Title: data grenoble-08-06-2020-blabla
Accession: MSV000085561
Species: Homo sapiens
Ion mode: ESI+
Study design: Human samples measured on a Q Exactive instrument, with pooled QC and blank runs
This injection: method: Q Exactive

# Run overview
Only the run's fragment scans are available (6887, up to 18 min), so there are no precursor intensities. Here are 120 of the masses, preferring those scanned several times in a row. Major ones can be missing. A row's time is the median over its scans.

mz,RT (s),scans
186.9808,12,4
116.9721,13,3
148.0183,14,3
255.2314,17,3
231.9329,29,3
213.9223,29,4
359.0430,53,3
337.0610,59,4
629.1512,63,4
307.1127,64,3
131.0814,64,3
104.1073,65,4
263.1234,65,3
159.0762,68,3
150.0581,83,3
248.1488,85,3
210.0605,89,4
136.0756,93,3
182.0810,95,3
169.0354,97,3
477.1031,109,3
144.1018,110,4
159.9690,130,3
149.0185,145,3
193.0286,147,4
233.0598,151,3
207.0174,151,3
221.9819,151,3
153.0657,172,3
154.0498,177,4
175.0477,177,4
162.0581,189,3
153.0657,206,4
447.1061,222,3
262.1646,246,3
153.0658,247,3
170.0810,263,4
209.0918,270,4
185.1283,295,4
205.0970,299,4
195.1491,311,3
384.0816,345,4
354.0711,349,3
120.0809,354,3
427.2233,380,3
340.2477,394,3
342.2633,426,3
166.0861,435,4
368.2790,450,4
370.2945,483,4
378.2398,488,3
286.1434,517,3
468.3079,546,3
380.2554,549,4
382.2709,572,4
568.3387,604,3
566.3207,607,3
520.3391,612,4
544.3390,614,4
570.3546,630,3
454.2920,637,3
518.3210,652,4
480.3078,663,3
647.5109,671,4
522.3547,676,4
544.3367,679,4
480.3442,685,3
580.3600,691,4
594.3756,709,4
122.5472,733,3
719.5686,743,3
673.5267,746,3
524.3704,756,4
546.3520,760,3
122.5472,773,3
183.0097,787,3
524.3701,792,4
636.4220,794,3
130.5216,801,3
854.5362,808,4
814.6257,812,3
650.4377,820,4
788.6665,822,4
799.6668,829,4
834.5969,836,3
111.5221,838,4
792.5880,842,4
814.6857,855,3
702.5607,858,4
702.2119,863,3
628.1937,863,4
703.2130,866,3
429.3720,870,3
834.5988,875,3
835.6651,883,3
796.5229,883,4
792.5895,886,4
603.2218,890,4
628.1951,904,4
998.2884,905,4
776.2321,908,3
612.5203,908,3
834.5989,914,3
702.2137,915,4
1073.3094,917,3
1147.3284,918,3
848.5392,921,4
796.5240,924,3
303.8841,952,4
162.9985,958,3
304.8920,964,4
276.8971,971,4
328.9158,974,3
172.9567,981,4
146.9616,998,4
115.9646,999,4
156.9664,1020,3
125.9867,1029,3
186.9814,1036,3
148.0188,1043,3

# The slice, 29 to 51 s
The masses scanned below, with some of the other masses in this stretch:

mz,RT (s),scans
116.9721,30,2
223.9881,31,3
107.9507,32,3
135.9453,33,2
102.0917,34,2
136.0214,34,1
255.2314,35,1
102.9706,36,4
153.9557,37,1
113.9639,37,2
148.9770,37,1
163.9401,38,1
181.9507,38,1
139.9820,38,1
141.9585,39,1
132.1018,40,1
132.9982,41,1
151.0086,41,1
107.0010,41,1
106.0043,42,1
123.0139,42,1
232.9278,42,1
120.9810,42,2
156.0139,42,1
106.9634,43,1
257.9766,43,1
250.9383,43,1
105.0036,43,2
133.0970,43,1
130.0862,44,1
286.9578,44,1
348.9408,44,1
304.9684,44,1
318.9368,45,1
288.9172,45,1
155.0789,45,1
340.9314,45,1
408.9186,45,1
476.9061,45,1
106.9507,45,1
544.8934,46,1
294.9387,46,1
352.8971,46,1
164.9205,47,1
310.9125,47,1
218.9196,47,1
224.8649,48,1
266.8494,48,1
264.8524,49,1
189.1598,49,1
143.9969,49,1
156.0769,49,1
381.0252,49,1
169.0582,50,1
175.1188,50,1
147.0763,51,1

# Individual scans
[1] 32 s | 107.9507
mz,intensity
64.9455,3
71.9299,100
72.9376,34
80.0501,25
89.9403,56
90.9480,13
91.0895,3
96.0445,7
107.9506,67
Likely iron adduct ion: FeH4O3+. Confidence 0.97.

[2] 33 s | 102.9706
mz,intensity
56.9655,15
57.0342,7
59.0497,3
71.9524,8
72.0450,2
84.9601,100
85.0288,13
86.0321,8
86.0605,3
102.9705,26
Likely inorganic or metal-containing ion. This scan alone may not settle the call. Confidence 0.77.

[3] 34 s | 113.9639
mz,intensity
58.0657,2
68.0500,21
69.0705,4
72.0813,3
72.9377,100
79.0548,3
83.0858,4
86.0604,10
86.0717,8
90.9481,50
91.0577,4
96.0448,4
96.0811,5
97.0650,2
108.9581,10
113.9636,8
Likely iron adduct ion: FeC2H4NO+. Confidence 0.97.

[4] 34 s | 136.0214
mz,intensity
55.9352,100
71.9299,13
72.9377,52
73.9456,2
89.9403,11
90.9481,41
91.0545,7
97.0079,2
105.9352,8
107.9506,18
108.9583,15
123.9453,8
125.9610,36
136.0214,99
Likely inorganic or metal-containing ion. Confidence 0.80.

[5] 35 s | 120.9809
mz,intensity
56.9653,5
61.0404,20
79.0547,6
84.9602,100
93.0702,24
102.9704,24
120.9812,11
Likely inorganic or metal-containing ion. This scan alone may not settle the call. Confidence 0.78.

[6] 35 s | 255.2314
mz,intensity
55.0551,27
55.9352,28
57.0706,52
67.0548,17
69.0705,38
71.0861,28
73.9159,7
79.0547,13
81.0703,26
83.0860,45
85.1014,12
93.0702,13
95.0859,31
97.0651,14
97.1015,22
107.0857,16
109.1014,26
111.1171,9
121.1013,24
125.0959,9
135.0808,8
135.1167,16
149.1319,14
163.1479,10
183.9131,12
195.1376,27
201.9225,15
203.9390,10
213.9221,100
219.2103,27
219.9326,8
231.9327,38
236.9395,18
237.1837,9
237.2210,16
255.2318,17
Ion formula C16H31O2+; adduct and structure open. Confidence 0.99.
Peak formulas, by exact mass:
  55.0551 C4H7+
  57.0706 C4H9+
  67.0548 C5H7+
  69.0705 C5H9+
  71.0861 C5H11+
  79.0547 C6H7+
  81.0703 C6H9+
  83.0860 C6H11+
  85.1014 C6H13+
  93.0702 C7H9+
  95.0859 C7H11+
  97.0651 C6H9O+
  97.1015 C7H13+
  107.0857 C8H11+
  109.1014 C8H13+
  111.1171 C8H15+
  121.1013 C9H13+
  125.0959 C8H13O+
  135.1167 C10H15+
  219.2103 C16H27+
  237.2210 C16H29O+
  255.2318 C16H31O2+ precursor

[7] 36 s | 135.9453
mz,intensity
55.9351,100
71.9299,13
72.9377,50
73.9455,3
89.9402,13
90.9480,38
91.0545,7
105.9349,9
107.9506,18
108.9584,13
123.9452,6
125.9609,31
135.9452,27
Likely inorganic or metal-containing ion. Confidence 0.80.

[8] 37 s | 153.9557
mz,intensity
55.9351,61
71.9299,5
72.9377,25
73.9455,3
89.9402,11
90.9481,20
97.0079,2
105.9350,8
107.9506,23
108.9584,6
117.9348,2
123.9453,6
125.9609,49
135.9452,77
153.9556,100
Likely inorganic or metal-containing ion. Confidence 0.80.

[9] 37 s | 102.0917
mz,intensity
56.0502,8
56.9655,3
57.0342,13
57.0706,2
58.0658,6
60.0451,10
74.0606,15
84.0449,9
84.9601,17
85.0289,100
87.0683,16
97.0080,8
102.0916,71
Tentative composition C5H12NO+.

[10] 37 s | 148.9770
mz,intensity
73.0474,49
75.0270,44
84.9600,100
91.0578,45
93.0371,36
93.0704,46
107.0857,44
Likely iron adduct ion: FeC2H7NO3+. This scan alone may not settle the call. Confidence 0.82.

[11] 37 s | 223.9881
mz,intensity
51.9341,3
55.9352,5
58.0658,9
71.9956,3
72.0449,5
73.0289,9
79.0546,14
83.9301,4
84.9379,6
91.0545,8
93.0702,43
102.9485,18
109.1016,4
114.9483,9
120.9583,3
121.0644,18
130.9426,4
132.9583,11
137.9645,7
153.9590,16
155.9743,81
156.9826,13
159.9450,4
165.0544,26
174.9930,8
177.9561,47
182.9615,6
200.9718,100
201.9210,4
Likely inorganic or metal-containing ion. Confidence 0.80.

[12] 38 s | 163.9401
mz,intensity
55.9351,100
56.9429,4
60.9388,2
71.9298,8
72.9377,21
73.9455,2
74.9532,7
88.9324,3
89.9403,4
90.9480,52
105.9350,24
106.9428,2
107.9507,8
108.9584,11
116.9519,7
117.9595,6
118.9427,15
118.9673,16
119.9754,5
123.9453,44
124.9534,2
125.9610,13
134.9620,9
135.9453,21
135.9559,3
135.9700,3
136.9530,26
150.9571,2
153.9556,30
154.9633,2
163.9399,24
Likely inorganic or metal-containing ion. Confidence 0.80.

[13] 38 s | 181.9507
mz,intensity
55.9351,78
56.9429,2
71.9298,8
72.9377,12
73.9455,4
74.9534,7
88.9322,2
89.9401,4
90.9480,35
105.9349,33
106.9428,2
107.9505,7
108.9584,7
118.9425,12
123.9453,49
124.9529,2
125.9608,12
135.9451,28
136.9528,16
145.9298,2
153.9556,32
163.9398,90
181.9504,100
Likely inorganic or metal-containing ion. Confidence 0.80.

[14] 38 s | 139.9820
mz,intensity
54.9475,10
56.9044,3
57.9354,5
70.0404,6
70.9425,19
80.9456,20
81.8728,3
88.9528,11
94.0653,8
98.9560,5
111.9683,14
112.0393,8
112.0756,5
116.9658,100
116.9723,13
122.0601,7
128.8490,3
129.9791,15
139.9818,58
Likely inorganic or metal-containing ion. Confidence 0.80.

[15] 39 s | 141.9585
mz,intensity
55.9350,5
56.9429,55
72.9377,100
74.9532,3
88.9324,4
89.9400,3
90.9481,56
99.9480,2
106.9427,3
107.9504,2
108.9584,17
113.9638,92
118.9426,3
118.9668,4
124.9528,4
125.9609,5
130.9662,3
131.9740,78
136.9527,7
Likely inorganic or metal-containing ion. Confidence 0.80.

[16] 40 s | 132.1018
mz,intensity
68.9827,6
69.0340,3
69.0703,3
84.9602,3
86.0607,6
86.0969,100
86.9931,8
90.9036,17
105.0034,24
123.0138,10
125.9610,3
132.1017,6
Ion C6H14NO2+, likely [M+H]+ of C6H13NO2; structure open. Confidence 0.99. Likely class: Carboxylic acids and derivatives.
Candidates for C6H13NO2 [M+H]+, with the chance of each:
  0.29 Leucine, CC(C)CC(N)C(=O)O
  0.71 something else
Peak formulas, by exact mass:
  86.0607 C4H8NO+
  86.0969 C5H12N+
  132.1017 C6H14NO2+ precursor

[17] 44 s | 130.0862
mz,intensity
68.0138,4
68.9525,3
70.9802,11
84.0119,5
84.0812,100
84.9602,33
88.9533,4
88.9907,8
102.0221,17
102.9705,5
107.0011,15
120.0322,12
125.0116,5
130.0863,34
Ion C6H12NO2+, likely [M+H]+ of C6H11NO2; structure open. Confidence 0.94. Likely class: Carboxylic acids and derivatives.
Candidates for C6H11NO2 [M+H]+, with the chance of each:
  0.37 Pipecolic acid, O=C(O)C1CCCCN1
  0.63 something else
Peak formulas, by exact mass:
  68.0138 C3H2NO+
  84.0812 C5H10N+
  130.0863 C6H12NO2+ precursor

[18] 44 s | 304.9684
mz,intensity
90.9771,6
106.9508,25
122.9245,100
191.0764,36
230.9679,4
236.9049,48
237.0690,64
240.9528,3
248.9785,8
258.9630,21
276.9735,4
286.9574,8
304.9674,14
Likely inorganic or metal-containing ion. Confidence 0.80.

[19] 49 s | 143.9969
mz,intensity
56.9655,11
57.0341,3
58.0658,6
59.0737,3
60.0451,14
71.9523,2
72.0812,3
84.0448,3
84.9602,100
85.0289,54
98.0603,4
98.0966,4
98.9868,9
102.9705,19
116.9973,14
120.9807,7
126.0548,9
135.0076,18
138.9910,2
Likely calcium adduct ion: CaC4H5N2Na+. This scan alone may not settle the call. Confidence 0.69.

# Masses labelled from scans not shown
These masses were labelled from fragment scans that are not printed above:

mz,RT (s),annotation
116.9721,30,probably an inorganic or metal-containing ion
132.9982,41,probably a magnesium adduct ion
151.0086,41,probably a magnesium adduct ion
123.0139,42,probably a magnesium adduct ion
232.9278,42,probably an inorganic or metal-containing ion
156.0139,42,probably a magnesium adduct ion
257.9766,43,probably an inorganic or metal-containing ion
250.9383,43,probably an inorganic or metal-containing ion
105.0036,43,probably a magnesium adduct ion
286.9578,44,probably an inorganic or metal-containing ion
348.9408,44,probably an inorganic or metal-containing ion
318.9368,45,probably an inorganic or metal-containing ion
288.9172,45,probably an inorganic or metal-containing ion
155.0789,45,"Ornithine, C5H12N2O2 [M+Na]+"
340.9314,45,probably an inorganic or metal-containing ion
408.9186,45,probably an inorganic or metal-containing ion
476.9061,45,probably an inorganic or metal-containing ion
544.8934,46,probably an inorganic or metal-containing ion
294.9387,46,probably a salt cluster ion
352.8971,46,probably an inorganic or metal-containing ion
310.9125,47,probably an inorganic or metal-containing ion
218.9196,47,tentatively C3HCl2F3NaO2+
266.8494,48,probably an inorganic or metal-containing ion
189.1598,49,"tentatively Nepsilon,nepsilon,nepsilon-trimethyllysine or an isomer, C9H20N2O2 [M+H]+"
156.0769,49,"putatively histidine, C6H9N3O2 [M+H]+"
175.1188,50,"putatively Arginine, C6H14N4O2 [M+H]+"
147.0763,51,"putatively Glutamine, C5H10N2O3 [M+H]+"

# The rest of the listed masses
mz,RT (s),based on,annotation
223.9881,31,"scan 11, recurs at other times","probably an inorganic or metal-containing ion (perhaps background, or a peak's tail)"
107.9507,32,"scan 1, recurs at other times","probably an iron adduct ion (perhaps background, or a peak's tail)"
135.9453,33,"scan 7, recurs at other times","probably an inorganic or metal-containing ion (perhaps background, or a peak's tail)"
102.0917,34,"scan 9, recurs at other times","tentatively C5H12NO+ (perhaps background, or a peak's tail)"
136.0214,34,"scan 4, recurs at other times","probably an inorganic or metal-containing ion (perhaps background, or a peak's tail)"
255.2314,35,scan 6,C16H31O2+
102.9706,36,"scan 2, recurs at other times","probably an inorganic or metal-containing ion (perhaps background, or a peak's tail)"
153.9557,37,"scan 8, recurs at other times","probably an inorganic or metal-containing ion (perhaps background, or a peak's tail)"
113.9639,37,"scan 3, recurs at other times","probably an iron adduct ion (perhaps background, or a peak's tail)"
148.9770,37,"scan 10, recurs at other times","probably an iron adduct ion (perhaps background, or a peak's tail)"
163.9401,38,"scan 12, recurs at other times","probably an inorganic or metal-containing ion (perhaps background, or a peak's tail)"
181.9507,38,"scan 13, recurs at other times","probably an inorganic or metal-containing ion (perhaps background, or a peak's tail)"
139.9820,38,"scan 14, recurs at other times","probably an inorganic or metal-containing ion (perhaps background, or a peak's tail)"
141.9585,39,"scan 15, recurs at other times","probably an inorganic or metal-containing ion (perhaps background, or a peak's tail)"
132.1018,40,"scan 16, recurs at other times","probably C6H13NO2 [M+H]+ (perhaps background, or a peak's tail)"
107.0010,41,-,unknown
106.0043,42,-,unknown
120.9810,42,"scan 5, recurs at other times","probably an inorganic or metal-containing ion (perhaps background, or a peak's tail)"
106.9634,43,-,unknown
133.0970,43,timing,probably [M+H]+ of the molecule that gives 155.0789 (Ornithine)
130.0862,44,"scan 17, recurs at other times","probably C6H11NO2 [M+H]+ (perhaps background, or a peak's tail)"
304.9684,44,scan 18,probably an inorganic or metal-containing ion
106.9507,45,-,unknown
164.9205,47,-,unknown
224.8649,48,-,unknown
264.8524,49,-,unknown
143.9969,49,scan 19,probably a calcium adduct ion
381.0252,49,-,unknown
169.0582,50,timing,probably [M+Na]+ of the molecule that gives 147.0763 (putatively Glutamine)

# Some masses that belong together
- At 45 s, 2 masses probably come from one molecule, Ornithine (C5H12N2O2): 155.0789 [M+Na]+ and 133.0970 [M+H]+.
- At 51 s, 2 masses probably come from one molecule, putatively Glutamine (C5H10N2O3): 147.0763 [M+H]+ and 169.0582 [M+Na]+.